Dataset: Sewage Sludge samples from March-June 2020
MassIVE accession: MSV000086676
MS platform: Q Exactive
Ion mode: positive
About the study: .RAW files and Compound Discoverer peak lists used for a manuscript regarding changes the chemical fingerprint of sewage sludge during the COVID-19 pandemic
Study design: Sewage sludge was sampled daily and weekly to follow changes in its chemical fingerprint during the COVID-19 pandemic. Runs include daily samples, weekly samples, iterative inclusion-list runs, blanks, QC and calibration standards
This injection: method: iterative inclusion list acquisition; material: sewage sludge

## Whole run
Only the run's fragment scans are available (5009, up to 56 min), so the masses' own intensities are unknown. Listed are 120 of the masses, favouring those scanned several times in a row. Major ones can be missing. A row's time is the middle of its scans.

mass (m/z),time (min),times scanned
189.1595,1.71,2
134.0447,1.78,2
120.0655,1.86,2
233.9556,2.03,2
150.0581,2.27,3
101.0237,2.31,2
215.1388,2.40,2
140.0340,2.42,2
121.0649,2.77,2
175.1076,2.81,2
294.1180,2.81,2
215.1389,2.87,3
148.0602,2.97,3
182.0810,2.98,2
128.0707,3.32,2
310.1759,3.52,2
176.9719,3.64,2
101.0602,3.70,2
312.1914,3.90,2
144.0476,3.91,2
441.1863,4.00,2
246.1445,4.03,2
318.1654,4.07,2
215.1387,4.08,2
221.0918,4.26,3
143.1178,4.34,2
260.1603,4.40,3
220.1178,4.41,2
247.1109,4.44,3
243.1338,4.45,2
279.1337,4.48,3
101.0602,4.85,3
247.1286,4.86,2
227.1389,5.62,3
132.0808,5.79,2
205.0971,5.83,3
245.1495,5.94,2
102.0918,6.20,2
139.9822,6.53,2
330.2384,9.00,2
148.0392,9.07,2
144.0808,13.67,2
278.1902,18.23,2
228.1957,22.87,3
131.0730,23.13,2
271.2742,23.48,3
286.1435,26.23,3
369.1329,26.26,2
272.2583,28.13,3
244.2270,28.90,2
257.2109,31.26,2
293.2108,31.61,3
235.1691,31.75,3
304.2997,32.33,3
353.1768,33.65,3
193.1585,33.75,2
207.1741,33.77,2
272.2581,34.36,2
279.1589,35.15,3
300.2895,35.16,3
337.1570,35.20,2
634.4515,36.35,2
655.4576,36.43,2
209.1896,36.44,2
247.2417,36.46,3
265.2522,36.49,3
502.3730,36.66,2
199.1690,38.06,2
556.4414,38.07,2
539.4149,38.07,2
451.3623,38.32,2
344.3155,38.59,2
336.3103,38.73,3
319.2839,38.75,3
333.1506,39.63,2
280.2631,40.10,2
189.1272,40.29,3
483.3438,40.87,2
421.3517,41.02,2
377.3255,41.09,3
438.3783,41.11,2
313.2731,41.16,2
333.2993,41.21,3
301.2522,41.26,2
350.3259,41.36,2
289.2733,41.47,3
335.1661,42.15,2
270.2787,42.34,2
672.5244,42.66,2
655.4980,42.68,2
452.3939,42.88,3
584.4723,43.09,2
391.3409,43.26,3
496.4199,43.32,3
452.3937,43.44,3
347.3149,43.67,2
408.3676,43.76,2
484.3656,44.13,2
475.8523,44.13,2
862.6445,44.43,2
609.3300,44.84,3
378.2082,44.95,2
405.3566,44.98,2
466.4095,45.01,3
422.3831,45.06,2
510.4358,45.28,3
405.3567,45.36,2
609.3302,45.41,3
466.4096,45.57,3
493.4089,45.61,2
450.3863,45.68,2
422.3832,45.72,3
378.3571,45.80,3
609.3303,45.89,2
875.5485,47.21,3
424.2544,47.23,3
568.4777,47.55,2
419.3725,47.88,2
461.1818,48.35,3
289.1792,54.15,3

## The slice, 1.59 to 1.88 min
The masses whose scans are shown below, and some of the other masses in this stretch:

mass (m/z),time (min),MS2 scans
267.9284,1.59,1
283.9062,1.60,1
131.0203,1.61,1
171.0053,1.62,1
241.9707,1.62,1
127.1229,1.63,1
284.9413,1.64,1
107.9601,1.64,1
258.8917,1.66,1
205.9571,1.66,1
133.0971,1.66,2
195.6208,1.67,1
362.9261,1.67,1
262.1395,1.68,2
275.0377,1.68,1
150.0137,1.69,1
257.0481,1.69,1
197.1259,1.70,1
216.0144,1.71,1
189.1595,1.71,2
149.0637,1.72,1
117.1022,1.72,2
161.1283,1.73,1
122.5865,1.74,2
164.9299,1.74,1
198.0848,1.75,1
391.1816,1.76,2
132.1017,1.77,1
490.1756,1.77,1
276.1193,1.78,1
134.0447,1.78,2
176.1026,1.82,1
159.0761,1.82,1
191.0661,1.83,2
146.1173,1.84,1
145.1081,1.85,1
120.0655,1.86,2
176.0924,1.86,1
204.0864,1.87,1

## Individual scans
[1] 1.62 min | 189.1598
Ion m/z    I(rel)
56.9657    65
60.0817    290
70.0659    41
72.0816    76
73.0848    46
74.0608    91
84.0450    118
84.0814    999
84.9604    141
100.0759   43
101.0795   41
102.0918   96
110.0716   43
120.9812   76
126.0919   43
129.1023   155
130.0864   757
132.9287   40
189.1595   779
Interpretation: Composition C9H21N2O2+; not identified further. Estimated probability 1.00. Class: Carboxylic acids and derivatives.
Annotated peaks: 60.0817 C3H10N+ | 70.0659 C4H8N+ | 72.0816 C4H10N+ | 74.0608 C3H8NO+ | 84.0450 C4H6NO+ | 84.0814 C5H10N+ | 100.0759 C5H10NO+ (C4H11NO lost) | 102.0918 C5H12NO+ (C4H9NO lost) | 126.0919 C7H12NO+ | 129.1023 C6H13N2O+ (C3H8O lost) | 130.0864 C6H12NO2+ (C3H9N lost) | 189.1595 C9H21N2O2+ (precursor)

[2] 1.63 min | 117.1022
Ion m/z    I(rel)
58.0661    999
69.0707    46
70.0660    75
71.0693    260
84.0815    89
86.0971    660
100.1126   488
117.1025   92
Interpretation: Composition C5H13N2O+; not identified further.

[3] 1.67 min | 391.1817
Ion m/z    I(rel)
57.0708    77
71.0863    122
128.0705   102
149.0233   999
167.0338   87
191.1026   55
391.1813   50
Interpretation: By mass alone: 149.0233 C8H5O3+, 128.0705 C6H10NO2+. Commonly read as 149.0233 (phthalate), though other structures fit.

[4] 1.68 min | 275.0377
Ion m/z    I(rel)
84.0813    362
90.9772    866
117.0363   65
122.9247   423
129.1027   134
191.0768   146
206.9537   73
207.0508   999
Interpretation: Unknown.

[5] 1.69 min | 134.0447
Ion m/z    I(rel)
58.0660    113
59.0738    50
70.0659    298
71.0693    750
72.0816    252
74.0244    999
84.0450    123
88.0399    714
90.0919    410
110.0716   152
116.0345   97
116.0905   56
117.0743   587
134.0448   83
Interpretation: [M+H]+ of C4H7NO4; probably Aspartic acid, NC(CC(=O)O)C(=O)O or a near isomer.

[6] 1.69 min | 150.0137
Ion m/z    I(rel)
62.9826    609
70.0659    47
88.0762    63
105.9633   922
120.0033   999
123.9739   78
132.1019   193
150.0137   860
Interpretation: Mass differences fit CH2O to 120.0033.

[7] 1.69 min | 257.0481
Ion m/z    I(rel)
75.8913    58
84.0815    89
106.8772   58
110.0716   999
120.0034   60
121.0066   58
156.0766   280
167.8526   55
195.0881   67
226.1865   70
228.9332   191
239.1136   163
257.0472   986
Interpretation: Unassigned.

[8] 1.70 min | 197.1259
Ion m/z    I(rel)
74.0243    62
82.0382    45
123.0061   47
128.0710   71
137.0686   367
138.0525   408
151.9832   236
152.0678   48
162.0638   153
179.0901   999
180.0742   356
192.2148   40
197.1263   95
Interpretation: Composition C8H18N2NaO2+; not identified further. Another ion of the same compound would help confirm this.

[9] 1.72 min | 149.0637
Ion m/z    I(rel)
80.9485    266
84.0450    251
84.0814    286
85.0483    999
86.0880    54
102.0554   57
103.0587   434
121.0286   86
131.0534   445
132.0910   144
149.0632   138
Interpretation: Composition C5H10NO4+; not identified further. What was isolated is the M+1 isotope of that ion.

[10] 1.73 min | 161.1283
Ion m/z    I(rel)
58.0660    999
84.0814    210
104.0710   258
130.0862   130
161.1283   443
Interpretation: Composition C7H17N2O2+; not identified further. Estimated probability 1.00. Class: Carboxylic acids and derivatives.
Annotated peaks: 58.0660 C3H8N+ | 84.0814 C5H10N+ (C2H7NO2 lost) | 104.0710 C4H10NO2+ (C3H7N lost) | 130.0862 C6H12NO2+ (CH5N lost) | 161.1283 C7H17N2O2+ (precursor)

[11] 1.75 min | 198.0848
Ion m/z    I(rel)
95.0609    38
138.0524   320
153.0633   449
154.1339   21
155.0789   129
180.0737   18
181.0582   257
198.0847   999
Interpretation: Likely Citrulline, NC(=O)NCCCC(N)C(=O)O (C6H13N3O3, [M+Na]+). Estimated probability 0.89. Class: Carboxylic acids and derivatives.
Annotated peaks: 95.0609 C5H7N2+ | 138.0524 C5H9NNaO2+ (CH4N2O lost) | 153.0633 C5H10N2NaO2+ (CH3NO lost) | 155.0789 C5H12N2NaO2+ (HNCO lost) | 181.0582 C6H10N2NaO3+ (NH3 lost) | 198.0847 C6H13N3NaO3+ (precursor)
Chance of each structure for C6H13N3O3 [M+Na]+: Citrulline, NC(=O)NCCCC(N)C(=O)O, p=0.89 | not listed, p=0.11

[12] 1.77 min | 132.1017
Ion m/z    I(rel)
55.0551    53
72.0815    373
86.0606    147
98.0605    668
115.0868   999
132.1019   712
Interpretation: Likely formula C6H13NO2 ([M+H]+, ion C6H14NO2+). Estimated probability 0.83.
Annotated peaks: 55.0551 C4H7+ (C2H7NO2 lost) | 72.0815 C4H10N+ (C2H4O2 lost) | 86.0606 C4H8NO+ (C2H6O lost) | 98.0605 C5H8NO+ | 132.1019 C6H14NO2+ (precursor)

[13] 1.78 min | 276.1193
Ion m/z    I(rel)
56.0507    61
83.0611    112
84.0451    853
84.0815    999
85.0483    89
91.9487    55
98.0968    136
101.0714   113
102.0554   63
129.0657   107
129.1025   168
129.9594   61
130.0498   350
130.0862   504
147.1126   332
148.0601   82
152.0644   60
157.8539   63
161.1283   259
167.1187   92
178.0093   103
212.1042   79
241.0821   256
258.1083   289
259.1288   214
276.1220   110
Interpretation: Likely formula C10H17N3O6 ([M+H]+, ion C10H18N3O6+). Estimated probability 0.93. Class: Carboxylic acids and derivatives.
Annotated peaks: 83.0611 C4H7N2+ | 84.0451 C4H6NO+ | 84.0815 C5H10N+ | 98.0968 C6H12N+ | 101.0714 C4H9N2O+ | 102.0554 C4H8NO2+ | 129.0657 C5H9N2O2+ | 129.1025 C6H13N2O+ | 130.0498 C5H8NO3+ | 130.0862 C6H12NO2+ | 147.1126 C6H15N2O2+ | 148.0601 C5H10NO4+ | 161.1283 C7H17N2O2+ | 167.1187 C9H15N2O+ | 178.0093 C3H4N3O6+ (C7H14 lost) | 212.1042 C9H14N3O3+ (CH2O2 + H2O lost) | 241.0821 C10H13N2O5+ (H2O + NH3 lost) | 258.1083 C10H16N3O5+ (H2O lost) | 276.1220 C10H18N3O6+ (precursor)
Chance of each structure for C10H17N3O6 [M+H]+: Gln-Glu, NC(=O)CCC(N)C(=O)NC(CCC(=O)O)C(=O)O, p=0.10 | not listed, p=0.90

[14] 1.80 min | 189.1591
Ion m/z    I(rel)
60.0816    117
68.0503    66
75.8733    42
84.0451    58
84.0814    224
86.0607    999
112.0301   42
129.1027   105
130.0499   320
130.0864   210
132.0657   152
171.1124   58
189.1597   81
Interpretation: Ion formula probably C9H21N2O2+. Estimated probability 0.85. Class: Carboxylic acids and derivatives. A better scan would help confirm this.
Annotated peaks: 60.0816 C3H10N+ | 68.0503 C4H6N+ | 84.0451 C4H6NO+ | 84.0814 C5H10N+ | 86.0607 C4H8NO+ | 129.1027 C6H13N2O+ (C3H8O lost) | 130.0864 C6H12NO2+ (C3H9N lost) | 189.1597 C9H21N2O2+ (precursor)

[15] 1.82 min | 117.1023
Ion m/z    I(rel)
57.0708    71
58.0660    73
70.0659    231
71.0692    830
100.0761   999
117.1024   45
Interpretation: [M+H]+ of C5H12N2O; best candidate, uncertain: N-monoacetylalkane-alpha,omega-diamine, CC(=O)NCCCN. Estimated probability 0.67. Class: Carboxylic acids and derivatives.
Annotated peaks: 57.0708 C4H9+ (CH4N2O lost) | 58.0660 C3H8N+ (C2H5NO lost) | 70.0659 C4H8N+ (CH5NO lost) | 100.0761 C5H10NO+ (NH3 lost) | 117.1024 C5H13N2O+ (precursor)
Chance of each structure for C5H12N2O [M+H]+: N-monoacetylalkane-alpha,omega-diamine, CC(=O)NCCCN, p=0.67 | not listed, p=0.33

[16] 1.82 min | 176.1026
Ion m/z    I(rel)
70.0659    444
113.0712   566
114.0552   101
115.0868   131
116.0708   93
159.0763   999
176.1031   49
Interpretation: Elutes with scan 11, and together they fit one molecule, C6H13N3O3, as [M+Na]+ there and [M+H]+ here. Citrulline, C6H13N3O3, [M+H]+, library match (level 2). SMILES N=C(O)NCCCC(N)C(=O)O Isomers are not excluded. Belongs to Carboxylic acids and derivatives.
Annotated peaks: 70.0659 C4H8N+ | 113.0712 C5H9N2O+ (CH5NO2 lost) | 114.0552 C5H8NO2+ (CH6N2O lost) | 115.0868 C5H11N2O+ (CH3NO2 lost) | 116.0708 C5H10NO2+ (*CCCC(N)C(=O)O) | 159.0763 C6H11N2O3+ (NH3 lost) | 176.1031 C6H14N3O3+ (precursor)

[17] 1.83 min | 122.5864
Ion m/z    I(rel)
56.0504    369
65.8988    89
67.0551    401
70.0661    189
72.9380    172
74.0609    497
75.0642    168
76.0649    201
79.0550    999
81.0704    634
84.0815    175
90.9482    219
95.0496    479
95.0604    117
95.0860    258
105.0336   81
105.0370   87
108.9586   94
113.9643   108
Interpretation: Unknown.

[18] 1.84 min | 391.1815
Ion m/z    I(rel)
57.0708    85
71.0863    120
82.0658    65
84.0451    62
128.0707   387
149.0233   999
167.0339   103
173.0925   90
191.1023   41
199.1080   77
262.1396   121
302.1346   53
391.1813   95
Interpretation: Mass differences fit C5H7NO3 to 262.1396. By mass alone: 173.0925 C7H13N2O3+, 149.0233 C8H5O3+, 128.0707 C6H10NO2+, 84.0451 C4H6NO+, 82.0658 C5H8N+. Commonly read as 149.0233 (phthalate), though other structures fit. Ranked ion formulas (unconfirmed): C17H32N2O4PS+, score 0.12.

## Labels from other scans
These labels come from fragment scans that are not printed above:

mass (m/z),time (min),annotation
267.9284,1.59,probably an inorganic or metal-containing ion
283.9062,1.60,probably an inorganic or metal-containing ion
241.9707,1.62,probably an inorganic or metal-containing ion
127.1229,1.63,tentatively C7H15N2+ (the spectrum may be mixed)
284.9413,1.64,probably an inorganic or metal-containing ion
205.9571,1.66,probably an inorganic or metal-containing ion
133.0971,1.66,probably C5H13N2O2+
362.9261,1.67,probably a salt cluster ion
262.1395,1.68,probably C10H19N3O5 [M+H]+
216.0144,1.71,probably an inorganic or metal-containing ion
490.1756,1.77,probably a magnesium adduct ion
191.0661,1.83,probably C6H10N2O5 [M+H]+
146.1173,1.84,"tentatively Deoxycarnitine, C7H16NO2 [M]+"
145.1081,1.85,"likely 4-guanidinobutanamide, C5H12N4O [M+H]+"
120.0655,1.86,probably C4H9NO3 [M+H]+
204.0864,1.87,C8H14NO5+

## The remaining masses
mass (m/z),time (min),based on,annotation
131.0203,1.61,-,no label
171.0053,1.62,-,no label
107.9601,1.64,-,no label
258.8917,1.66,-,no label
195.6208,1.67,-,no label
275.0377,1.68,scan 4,no label
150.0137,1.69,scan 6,no label
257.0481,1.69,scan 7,no label
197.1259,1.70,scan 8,probably C8H18N2NaO2+
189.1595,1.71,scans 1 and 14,C9H21N2O2+
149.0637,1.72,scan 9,perhaps an isotope peak of C5H10NO4+
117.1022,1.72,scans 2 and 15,"tentatively N-monoacetylalkane-alpha,omega-diamine, C5H12N2O [M+H]+"
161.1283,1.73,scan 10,C7H17N2O2+
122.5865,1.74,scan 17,no label
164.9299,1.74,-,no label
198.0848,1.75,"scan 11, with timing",probably [M+Na]+ of the molecule that gives 176.1026 (putatively Citrulline)
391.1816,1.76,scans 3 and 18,no label
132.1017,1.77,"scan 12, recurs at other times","probably C6H13NO2 [M+H]+ (perhaps background, or a peak's tail)"
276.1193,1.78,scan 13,probably C10H17N3O6 [M+H]+
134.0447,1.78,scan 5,"likely Aspartic acid or an isomer, C4H7NO4 [M+H]+"
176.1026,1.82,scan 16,"putatively Citrulline, C6H13N3O3 [M+H]+"
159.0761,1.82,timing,probably [M+H-NH3]+ of the molecule that gives 176.1026 (putatively Citrulline)
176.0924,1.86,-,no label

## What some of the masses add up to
- At 1.82 min, 3 masses probably come from one molecule, putatively Citrulline (C6H13N3O3): 176.1026 [M+H]+, 198.0848 [M+Na]+ and 159.0761 [M+H-NH3]+.